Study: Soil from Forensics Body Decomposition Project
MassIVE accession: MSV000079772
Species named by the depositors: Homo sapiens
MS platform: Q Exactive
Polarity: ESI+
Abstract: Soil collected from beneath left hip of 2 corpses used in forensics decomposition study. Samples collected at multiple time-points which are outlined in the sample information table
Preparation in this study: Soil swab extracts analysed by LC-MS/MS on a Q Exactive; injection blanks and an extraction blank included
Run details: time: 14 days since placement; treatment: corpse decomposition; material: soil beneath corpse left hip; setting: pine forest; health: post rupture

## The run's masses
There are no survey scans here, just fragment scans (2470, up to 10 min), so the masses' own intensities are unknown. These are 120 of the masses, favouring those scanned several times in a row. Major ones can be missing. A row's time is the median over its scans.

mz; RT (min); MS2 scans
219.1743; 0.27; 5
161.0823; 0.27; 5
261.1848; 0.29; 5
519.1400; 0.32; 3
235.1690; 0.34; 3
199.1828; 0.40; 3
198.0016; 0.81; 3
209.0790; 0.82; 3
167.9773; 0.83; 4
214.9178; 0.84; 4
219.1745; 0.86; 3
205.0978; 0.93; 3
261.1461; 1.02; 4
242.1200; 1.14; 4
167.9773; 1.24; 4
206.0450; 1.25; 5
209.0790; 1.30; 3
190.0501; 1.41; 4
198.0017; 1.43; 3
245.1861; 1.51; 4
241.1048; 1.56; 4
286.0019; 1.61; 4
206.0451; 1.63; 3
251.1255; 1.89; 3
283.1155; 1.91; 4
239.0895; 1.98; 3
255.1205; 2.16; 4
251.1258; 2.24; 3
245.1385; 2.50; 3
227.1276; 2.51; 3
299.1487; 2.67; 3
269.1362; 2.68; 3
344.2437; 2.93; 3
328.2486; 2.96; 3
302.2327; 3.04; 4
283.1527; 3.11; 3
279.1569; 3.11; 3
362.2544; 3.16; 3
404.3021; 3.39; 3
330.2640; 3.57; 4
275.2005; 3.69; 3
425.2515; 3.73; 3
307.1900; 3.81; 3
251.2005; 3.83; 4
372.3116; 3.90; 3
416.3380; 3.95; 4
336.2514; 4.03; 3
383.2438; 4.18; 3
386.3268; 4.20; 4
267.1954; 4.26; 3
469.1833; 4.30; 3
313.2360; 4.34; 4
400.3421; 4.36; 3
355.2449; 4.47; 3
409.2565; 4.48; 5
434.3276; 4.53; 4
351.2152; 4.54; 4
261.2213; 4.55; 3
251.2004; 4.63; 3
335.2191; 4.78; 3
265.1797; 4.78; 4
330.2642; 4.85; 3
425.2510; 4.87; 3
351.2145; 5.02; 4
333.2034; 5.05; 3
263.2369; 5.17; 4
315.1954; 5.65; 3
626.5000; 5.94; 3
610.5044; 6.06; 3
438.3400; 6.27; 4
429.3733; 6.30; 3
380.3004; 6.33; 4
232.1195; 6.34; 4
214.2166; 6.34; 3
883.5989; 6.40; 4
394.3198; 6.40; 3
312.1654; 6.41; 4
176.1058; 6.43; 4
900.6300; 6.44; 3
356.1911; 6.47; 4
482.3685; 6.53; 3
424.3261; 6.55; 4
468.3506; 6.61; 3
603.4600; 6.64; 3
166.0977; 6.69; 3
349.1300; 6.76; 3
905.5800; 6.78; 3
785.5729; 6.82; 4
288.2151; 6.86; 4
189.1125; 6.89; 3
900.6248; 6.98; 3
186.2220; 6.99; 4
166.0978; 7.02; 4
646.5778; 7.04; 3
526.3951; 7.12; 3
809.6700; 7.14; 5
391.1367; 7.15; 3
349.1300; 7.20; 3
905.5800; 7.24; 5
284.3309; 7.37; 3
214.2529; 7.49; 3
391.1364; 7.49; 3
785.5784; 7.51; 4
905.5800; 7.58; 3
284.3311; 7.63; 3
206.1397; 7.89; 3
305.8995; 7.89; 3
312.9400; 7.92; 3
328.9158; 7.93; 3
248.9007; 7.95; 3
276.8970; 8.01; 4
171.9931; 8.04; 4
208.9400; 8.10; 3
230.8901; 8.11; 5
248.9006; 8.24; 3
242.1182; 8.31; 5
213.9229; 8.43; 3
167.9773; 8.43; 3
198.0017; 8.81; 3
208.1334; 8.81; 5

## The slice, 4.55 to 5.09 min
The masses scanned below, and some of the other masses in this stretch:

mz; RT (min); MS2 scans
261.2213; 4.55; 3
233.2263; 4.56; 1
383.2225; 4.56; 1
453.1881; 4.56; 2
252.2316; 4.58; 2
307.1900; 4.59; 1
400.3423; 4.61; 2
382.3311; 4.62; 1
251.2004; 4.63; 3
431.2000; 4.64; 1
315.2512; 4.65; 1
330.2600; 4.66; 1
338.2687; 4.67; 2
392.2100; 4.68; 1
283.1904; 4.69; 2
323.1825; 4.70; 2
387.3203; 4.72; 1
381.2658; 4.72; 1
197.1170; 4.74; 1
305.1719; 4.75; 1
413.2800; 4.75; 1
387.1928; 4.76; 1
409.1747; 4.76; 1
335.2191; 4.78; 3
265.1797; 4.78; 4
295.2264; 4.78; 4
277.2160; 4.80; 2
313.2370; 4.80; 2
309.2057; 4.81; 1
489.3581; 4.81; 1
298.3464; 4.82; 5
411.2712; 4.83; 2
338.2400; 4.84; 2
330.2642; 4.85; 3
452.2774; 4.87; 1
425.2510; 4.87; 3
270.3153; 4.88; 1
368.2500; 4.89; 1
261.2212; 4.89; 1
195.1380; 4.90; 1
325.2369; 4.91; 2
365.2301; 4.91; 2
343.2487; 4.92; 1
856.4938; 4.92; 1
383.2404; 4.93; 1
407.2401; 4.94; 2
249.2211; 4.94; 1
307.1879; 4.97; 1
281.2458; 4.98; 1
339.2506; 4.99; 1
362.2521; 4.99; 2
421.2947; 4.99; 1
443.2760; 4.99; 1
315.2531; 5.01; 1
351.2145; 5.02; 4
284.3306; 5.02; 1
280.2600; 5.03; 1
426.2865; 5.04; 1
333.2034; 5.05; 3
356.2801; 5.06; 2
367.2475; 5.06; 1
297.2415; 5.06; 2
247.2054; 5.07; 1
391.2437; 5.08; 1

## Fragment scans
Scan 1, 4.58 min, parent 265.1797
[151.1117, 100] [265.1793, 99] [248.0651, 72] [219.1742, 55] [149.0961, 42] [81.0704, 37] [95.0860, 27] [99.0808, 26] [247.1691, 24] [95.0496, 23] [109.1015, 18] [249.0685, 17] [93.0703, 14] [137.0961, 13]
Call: The ion is C16H25O3+.
Assigned peaks: 81.0704 C6H9+; 93.0703 C7H9+; 95.0496 C6H7O+; 95.0860 C7H11+; 99.0808 C6H11O+; 109.1015 C8H13+; 137.0961 C9H13O+; 149.0961 C10H13O+; 151.1117 C10H15O+; 219.1742 C15H23O+ (CH2O2 lost); 247.1691 C16H23O2+ (H2O lost); 265.1793 precursor

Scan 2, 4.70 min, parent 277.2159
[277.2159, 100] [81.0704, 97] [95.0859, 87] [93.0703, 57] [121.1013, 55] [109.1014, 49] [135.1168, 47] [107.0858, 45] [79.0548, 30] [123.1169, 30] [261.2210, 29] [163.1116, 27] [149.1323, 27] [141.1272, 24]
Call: The ion is C18H29O2+.
Assigned peaks: 79.0548 C6H7+; 81.0704 C6H9+; 93.0703 C7H9+; 95.0859 C7H11+; 107.0858 C8H11+; 109.1014 C8H13+; 123.1169 C9H15+; 141.1272 C9H17O+; 149.1323 C11H17+; 163.1116 C11H15O+; 277.2159 precursor

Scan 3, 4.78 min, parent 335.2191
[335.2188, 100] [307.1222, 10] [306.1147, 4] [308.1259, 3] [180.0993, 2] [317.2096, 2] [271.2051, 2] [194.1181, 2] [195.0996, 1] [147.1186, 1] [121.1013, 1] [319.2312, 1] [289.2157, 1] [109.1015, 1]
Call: The ion is C18H32NaO4+. A better scan would help confirm this.

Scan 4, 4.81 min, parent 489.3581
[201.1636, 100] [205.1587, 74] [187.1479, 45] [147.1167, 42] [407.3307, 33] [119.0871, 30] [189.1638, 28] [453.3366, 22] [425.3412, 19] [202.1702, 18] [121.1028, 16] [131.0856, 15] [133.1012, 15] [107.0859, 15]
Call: Neutral formula C30H48O5 ([M+H]+); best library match euscaphic acid, SMILES CC1CCC2(C(=O)O)CCC3(C)C(=CCC4C5(C)CC(O)C(O)C(C)(C)C5CCC43C)C2C1(C)O. The isomer arjunic acid (CC1(C)CCC2(C(=O)O)CCC3(C)C(=CCC4C5(C)CC(O)C(O)C(C)(C)C5CCC43C)C2C1O) fits about as well. Compound class: Lipids and lipid-like molecules > Prenol lipids.
Assigned peaks: 107.0859 C8H11+; 131.0856 C10H11+; 147.1167 C11H15+; 187.1479 C14H19+; 189.1638 C14H21+; 201.1636 C15H21+; 205.1587 C14H21O+; 407.3307 C29H43O+; 425.3412 C29H45O2+ (CH2O2 + H2O lost); 453.3366 C30H45O3+ (2 H2O lost)

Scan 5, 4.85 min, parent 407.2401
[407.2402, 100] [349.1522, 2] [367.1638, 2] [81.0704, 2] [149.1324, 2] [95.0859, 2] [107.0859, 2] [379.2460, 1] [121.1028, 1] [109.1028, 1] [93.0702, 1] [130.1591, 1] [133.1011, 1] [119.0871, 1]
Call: Mass differences fit CO to 379.2460. Low-mass fragments fit 149.1324 C11H17+, 130.1591 C8H20N+, 107.0859 C8H11+, 95.0859 C7H11+, 93.0702 C7H9+, 81.0704 C6H9+.

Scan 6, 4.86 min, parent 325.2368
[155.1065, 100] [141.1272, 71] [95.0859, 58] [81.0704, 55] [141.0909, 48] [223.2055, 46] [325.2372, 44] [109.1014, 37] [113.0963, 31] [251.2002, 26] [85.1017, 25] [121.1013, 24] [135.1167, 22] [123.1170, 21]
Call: The ion is C19H33O4+.
Assigned peaks: 81.0704 C6H9+; 85.1017 C6H13+; 95.0859 C7H11+; 109.1014 C8H13+; 113.0963 C7H13O+; 123.1170 C9H15+; 141.0909 C8H13O2+; 141.1272 C9H17O+; 155.1065 C9H15O2+; 223.2055 C15H27O+; 251.2002 C16H27O2+ (C3H6O2 lost); 325.2372 precursor

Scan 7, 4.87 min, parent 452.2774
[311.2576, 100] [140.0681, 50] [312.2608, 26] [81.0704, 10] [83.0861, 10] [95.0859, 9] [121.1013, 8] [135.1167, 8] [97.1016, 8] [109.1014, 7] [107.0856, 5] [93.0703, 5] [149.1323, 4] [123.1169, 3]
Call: Lipid: LPE 16:1 (C21H42NO7P, [M+H]+).
Assigned peaks: 81.0704 C6H9+; 83.0861 C6H11+; 93.0703 C7H9+; 95.0859 C7H11+; 97.1016 C7H13+; 107.0856 C8H11+; 109.1014 C8H13+; 311.2576 C19H35O3+

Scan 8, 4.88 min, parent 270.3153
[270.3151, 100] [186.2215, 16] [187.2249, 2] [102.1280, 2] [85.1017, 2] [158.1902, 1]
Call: The ion is C18H40N+. Class: Organonitrogen compounds.
Assigned peaks: 85.1017 C6H13+; 102.1280 C6H16N+; 158.1902 C10H24N+; 186.2215 C12H28N+ (C6H12 lost); 270.3151 precursor

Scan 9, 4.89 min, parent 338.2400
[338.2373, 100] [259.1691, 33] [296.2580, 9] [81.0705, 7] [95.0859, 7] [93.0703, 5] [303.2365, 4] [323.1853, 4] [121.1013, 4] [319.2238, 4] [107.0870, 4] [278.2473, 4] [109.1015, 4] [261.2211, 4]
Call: Low-mass fragments fit 109.1015 C8H13+, 95.0859 C7H11+, 93.0703 C7H9+, 81.0705 C6H9+.

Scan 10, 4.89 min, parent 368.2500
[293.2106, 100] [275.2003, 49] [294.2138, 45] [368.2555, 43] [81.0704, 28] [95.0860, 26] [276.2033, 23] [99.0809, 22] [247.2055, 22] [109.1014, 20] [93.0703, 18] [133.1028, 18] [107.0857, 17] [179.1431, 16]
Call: Low-mass fragments fit 109.1014 C8H13+, 107.0857 C8H11+, 95.0860 C7H11+, 93.0703 C7H9+, 81.0704 C6H9+.

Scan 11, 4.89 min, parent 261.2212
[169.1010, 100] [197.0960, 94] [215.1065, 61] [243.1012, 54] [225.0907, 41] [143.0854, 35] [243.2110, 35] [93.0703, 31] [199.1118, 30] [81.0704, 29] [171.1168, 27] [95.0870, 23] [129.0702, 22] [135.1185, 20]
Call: Mass differences fit H2O to 243.2110. Low-mass fragments fit 93.0703 C7H9+, 81.0704 C6H9+.

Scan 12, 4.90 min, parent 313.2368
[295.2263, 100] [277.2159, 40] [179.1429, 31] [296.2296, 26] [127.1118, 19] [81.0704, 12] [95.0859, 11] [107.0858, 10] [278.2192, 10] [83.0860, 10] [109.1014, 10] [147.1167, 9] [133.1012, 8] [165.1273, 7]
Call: The ion is C18H33O4+.
Assigned peaks: 81.0704 C6H9+; 83.0860 C6H11+; 95.0859 C7H11+; 107.0858 C8H11+; 109.1014 C8H13+; 127.1118 C8H15O+; 147.1167 C11H15+; 165.1273 C11H17O+; 179.1429 C12H19O+; 277.2159 C18H29O2+ (2 H2O lost); 295.2263 C18H31O3+ (H2O lost)

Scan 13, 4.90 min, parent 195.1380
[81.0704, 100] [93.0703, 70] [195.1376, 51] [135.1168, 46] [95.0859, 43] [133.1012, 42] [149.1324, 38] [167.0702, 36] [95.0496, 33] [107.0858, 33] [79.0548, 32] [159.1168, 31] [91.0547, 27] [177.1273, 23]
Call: The ion is C12H19O2+.
Assigned peaks: 79.0548 C6H7+; 81.0704 C6H9+; 91.0547 C7H7+; 93.0703 C7H9+; 95.0496 C6H7O+; 95.0859 C7H11+; 107.0858 C8H11+ (C4H8O2 lost); 149.1324 C11H17+ (CH2O2 lost); 159.1168 C12H15+ (2 H2O lost); 177.1273 C12H17O+ (H2O lost); 195.1376 precursor

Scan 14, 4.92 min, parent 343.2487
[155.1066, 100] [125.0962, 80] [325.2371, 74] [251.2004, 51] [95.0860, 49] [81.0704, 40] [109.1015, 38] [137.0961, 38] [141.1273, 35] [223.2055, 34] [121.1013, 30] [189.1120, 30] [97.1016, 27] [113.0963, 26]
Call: Likely formula C19H34O5 ([M+H]+, ion C19H35O5+).
Assigned peaks: 81.0704 C6H9+; 95.0860 C7H11+; 97.1016 C7H13+; 109.1015 C8H13+; 113.0963 C7H13O+; 125.0962 C8H13O+; 137.0961 C9H13O+; 141.1273 C9H17O+; 155.1066 C9H15O2+; 189.1120 C9H17O4+; 223.2055 C15H27O+; 251.2004 C16H27O2+ (C3H8O3 lost); 325.2371 C19H33O4+ (H2O lost)

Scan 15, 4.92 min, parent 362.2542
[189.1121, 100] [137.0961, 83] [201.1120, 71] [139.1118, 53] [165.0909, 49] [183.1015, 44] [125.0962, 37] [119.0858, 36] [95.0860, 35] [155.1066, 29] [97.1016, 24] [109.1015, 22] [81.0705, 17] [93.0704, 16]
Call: Likely formula C18H32O6 ([M+NH4]+, ion C18H36NO6+). Class: Fatty Acyls.
Assigned peaks: 81.0705 C6H9+; 93.0704 C7H9+; 95.0860 C7H11+; 97.1016 C7H13+; 109.1015 C8H13+; 119.0858 C9H11+; 125.0962 C8H13O+; 137.0961 C9H13O+; 139.1118 C9H15O+; 155.1066 C9H15O2+; 165.0909 C10H13O2+; 183.1015 C10H15O3+; 189.1121 C9H17O4+; 201.1120 C10H17O4+

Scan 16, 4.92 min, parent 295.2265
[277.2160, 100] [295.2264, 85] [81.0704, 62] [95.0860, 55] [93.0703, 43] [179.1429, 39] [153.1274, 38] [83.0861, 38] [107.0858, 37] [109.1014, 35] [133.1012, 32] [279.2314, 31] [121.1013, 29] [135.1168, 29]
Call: The ion is C18H31O3+.
Assigned peaks: 81.0704 C6H9+; 83.0861 C6H11+; 93.0703 C7H9+; 95.0860 C7H11+; 107.0858 C8H11+; 109.1014 C8H13+; 153.1274 C10H17O+; 179.1429 C12H19O+; 277.2160 C18H29O2+ (H2O lost); 295.2264 precursor

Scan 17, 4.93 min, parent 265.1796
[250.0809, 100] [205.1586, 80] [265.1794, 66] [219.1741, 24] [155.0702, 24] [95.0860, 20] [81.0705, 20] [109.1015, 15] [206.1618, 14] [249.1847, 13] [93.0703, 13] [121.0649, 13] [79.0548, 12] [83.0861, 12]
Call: The ion is C16H25O3+.
Assigned peaks: 79.0548 C6H7+; 81.0705 C6H9+; 83.0861 C6H11+; 93.0703 C7H9+; 95.0860 C7H11+; 109.1015 C8H13+; 121.0649 C8H9O+; 155.0702 C8H11O3+; 205.1586 C14H21O+ (C2H4O2 lost); 219.1741 C15H23O+ (CH2O2 lost); 265.1794 precursor

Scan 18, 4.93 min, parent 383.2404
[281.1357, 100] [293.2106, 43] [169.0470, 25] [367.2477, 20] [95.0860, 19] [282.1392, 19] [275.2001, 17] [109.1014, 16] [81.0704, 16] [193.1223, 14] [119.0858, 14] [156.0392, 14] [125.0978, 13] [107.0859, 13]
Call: Best ion formula, uncertain: C17H31N6O4+. The call may need more than this one scan.
Assigned peaks: 81.0704 C6H9+; 95.0860 C7H11+; 107.0859 C8H11+; 109.1014 C8H13+; 119.0858 C9H11+; 193.1223 C12H17O2+; 281.1357 C11H17N6O3+

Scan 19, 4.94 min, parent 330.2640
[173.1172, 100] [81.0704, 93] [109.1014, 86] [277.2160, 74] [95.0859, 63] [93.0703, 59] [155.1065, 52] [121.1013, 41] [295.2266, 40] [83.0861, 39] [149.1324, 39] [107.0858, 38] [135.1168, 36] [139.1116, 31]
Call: Likely formula C18H32O4 ([M+NH4]+, ion C18H36NO4+).
Assigned peaks: 81.0704 C6H9+; 83.0861 C6H11+; 93.0703 C7H9+; 95.0859 C7H11+; 107.0858 C8H11+; 109.1014 C8H13+; 139.1116 C9H15O+; 149.1324 C11H17+; 155.1065 C9H15O2+; 173.1172 C9H17O3+; 277.2160 C18H29O2+ (2 H2O + NH3 lost); 295.2266 C18H31O3+ (H2O + NH3 lost)

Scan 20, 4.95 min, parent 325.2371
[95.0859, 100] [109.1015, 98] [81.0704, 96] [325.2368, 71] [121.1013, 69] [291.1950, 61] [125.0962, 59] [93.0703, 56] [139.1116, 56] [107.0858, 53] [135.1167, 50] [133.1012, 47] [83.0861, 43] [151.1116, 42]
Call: Comes out with scan 14, and the two masses fit one molecule, C19H34O5, as [M+H]+ there and [M+H-H2O]+ here. So this ion is probably C19H33O4+.
Assigned peaks: 81.0704 C6H9+; 83.0861 C6H11+; 93.0703 C7H9+; 95.0859 C7H11+; 107.0858 C8H11+; 109.1015 C8H13+; 125.0962 C8H13O+; 139.1116 C9H15O+; 151.1116 C10H15O+; 291.1950 C18H27O3+; 325.2368 precursor

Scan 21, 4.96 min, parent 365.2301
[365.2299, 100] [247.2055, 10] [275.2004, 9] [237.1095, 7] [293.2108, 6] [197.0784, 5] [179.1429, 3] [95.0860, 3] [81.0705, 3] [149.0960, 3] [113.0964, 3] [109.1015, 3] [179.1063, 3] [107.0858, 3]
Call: Elutes with scan 14, and together they fit one molecule, C19H34O5, as [M+H]+ there and [M+Na]+ here. So this ion is probably C19H34NaO5+.
Assigned peaks: 81.0705 C6H9+; 95.0860 C7H11+; 107.0858 C8H11+; 109.1015 C8H13+; 113.0964 C7H13O+; 149.0960 C10H13O+; 179.1063 C11H15O2+; 179.1429 C12H19O+; 197.0784 C8H14NaO4+; 237.1095 C11H18NaO4+; 247.2055 C17H27O+; 365.2299 precursor

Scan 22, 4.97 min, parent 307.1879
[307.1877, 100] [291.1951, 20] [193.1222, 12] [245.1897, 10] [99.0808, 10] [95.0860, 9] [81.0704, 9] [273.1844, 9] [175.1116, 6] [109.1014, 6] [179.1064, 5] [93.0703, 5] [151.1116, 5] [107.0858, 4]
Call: Low-mass fragments fit 109.1014 C8H13+, 107.0858 C8H11+, 95.0860 C7H11+, 93.0703 C7H9+, 81.0704 C6H9+.

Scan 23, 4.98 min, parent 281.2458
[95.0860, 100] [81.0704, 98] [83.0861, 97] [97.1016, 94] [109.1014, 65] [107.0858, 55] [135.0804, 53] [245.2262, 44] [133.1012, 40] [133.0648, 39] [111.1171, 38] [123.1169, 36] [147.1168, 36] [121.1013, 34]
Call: The ion is C18H33O2+. Class: Fatty Acyls.
Assigned peaks: 81.0704 C6H9+; 83.0861 C6H11+; 95.0860 C7H11+; 97.1016 C7H13+; 107.0858 C8H11+; 109.1014 C8H13+; 111.1171 C8H15+; 123.1169 C9H15+; 135.0804 C9H11O+; 147.1168 C11H15+; 245.2262 C18H29+ (2 H2O lost)

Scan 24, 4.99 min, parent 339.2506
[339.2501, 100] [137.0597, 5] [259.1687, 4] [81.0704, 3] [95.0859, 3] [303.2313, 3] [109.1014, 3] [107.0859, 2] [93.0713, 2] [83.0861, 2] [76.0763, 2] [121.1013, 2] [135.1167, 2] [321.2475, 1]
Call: Mass differences fit 2 H2O to 303.2313. Low-mass fragments fit 109.1014 C8H13+, 107.0859 C8H11+, 95.0859 C7H11+, 83.0861 C6H11+, 81.0704 C6H9+, 76.0763 C3H10NO+.

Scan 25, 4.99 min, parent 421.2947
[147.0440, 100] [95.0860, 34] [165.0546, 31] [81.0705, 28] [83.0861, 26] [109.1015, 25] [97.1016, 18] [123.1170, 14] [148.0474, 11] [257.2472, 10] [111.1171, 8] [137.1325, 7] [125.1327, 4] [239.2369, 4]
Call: Tentatively O=C(C=Cc1ccc(O)cc1)OC(CCCCCCO)CCCCCCCCCO or a related isomer (C25H40O5, [M+H]+).
Chance of each structure for C25H40O5 [M+H]+: O=C(C=Cc1ccc(O)cc1)OC(CCCCCCO)CCCCCCCCCO, p=0.32; something else, p=0.68
Assigned peaks: 81.0705 C6H9+; 83.0861 C6H11+; 95.0860 C7H11+; 97.1016 C7H13+; 109.1015 C8H13+; 111.1171 C8H15+; 123.1170 C9H15+; 125.1327 C9H17+; 137.1325 C10H17+; 147.0440 C9H7O2+; 165.0546 C9H9O3+; 239.2369 C16H31O+; 257.2472 C16H33O2+

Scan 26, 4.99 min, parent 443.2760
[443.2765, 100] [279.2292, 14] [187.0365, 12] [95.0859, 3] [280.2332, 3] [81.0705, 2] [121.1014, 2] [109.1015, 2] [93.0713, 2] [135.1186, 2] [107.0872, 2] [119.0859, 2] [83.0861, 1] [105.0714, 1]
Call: Elutes with scan 25, and the two masses fit one molecule, C25H40O5, as [M+H]+ there and [M+Na]+ here. So this ion is probably C25H40NaO5+.
Assigned peaks: 81.0705 C6H9+; 83.0861 C6H11+; 95.0859 C7H11+; 109.1015 C8H13+; 119.0859 C9H11+; 187.0365 C9H8NaO3+; 279.2292 C16H32NaO2+; 443.2765 precursor

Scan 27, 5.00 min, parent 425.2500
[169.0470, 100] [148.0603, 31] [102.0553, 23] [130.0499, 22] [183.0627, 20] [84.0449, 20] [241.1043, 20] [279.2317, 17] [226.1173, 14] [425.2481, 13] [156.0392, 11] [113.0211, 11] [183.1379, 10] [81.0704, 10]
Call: Low-mass fragments fit 130.0499 C5H8NO3+, 102.0553 C4H8NO2+, 84.0449 C4H6NO+, 81.0704 C6H9+.

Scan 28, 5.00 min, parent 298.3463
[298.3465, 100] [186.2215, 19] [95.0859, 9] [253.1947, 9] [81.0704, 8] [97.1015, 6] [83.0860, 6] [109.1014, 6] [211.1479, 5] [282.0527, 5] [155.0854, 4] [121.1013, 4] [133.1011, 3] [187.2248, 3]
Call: The ion is C20H44N+.

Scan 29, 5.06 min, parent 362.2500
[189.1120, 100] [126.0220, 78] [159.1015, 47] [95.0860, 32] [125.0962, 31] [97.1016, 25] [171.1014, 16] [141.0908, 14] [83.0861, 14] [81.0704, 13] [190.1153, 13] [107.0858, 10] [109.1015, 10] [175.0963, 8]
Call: Low-mass fragments fit 109.1015 C8H13+, 107.0858 C8H11+, 97.1016 C7H13+, 95.0860 C7H11+, 83.0861 C6H11+, 81.0704 C6H9+.

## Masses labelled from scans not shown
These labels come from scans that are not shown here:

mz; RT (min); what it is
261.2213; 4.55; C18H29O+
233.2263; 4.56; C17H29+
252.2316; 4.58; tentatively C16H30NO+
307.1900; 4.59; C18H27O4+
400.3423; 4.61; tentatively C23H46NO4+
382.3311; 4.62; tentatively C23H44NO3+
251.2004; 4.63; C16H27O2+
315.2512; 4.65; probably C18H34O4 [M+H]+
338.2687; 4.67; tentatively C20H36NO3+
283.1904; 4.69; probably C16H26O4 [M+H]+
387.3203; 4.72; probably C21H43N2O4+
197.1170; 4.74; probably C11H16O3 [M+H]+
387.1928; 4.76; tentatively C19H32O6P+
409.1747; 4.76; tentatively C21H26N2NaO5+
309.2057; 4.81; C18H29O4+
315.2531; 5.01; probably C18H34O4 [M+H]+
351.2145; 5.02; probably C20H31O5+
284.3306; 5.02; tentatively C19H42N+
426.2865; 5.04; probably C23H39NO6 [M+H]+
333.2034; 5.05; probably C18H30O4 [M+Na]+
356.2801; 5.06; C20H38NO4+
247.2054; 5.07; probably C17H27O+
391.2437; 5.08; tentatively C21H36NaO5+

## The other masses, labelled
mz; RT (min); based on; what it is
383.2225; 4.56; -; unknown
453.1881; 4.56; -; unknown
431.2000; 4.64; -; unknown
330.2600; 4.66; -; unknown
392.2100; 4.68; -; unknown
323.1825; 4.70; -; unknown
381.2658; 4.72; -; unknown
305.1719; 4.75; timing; probably [M+Na]+ of the molecule that gives 283.1904 (C16H26O4)
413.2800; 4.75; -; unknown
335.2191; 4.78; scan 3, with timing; probably [M+Na]+ of the molecule that gives 330.2642 (C18H32O4)
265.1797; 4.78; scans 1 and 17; C16H25O3+
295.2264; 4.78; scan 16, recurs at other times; C18H31O3+ (perhaps background, or a peak's tail)
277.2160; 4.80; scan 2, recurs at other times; C18H29O2+ (perhaps background, or a peak's tail)
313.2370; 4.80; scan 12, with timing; probably [M+H]+ of the molecule that gives 330.2642 (C18H32O4)
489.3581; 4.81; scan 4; putatively euscaphic acid or an isomer, C30H48O5 [M+H]+
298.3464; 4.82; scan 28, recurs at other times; probably C20H44N+ (perhaps background, or a peak's tail)
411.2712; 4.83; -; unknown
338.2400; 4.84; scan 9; unknown
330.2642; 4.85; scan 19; probably C18H32O4 [M+NH4]+
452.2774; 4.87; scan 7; LPE 16:1, C21H42NO7P [M+H]+
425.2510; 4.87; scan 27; unknown
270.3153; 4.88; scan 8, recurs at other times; C18H40N+ (perhaps background, or a peak's tail)
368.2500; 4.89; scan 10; unknown
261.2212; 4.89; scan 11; unknown
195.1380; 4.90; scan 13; C12H19O2+
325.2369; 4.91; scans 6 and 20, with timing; probably [M+H-H2O]+ of the molecule that gives 343.2487 (C19H34O5)
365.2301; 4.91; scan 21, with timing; probably [M+Na]+ of the molecule that gives 343.2487 (C19H34O5)
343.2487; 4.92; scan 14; probably C19H34O5 [M+H]+
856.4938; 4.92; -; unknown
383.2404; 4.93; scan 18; tentatively C17H31N6O4+
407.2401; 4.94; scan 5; unknown
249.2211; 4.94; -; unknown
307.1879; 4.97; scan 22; unknown
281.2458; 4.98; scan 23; C18H33O2+
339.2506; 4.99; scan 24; unknown
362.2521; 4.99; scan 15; probably C18H32O6 [M+NH4]+
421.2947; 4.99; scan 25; tentatively O=C(C=Cc1ccc(O)cc1)OC(CCCCCCO)CCCCCCCCCO or an isomer, C25H40O5 [M+H]+
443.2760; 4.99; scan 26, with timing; probably [M+Na]+ of the molecule that gives 421.2947 (tentatively O=C(C=Cc1ccc(O)cc1)OC(CCCCCCO)CCCCCCCCCO or an isomer)
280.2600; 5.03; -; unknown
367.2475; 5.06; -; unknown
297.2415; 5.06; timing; probably [M+H-H2O]+ of the molecule that gives 315.2531 (C18H34O4)

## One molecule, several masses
- At 4.69 min, 2 masses probably come from one molecule, C16H26O4: 283.1904 [M+H]+ and 305.1719 [M+Na]+.
- At 4.85 min, 3 masses probably come from one molecule, C18H32O4: 330.2642 [M+NH4]+, 313.2370 [M+H]+ and 335.2191 [M+Na]+.
- At 4.92 min, 3 masses probably come from one molecule, C19H34O5: 343.2487 [M+H]+, 365.2301 [M+Na]+ and 325.2369 [M+H-H2O]+.
- At 4.99 min, 2 masses probably come from one molecule, tentatively O=C(C=Cc1ccc(O)cc1)OC(CCCCCCO)CCCCCCCCCO or an isomer (C25H40O5): 421.2947 [M+H]+ and 443.2760 [M+Na]+.
- At 5.01 min, 2 masses probably come from one molecule, C18H34O4: 315.2531 [M+H]+ and 297.2415 [M+H-H2O]+.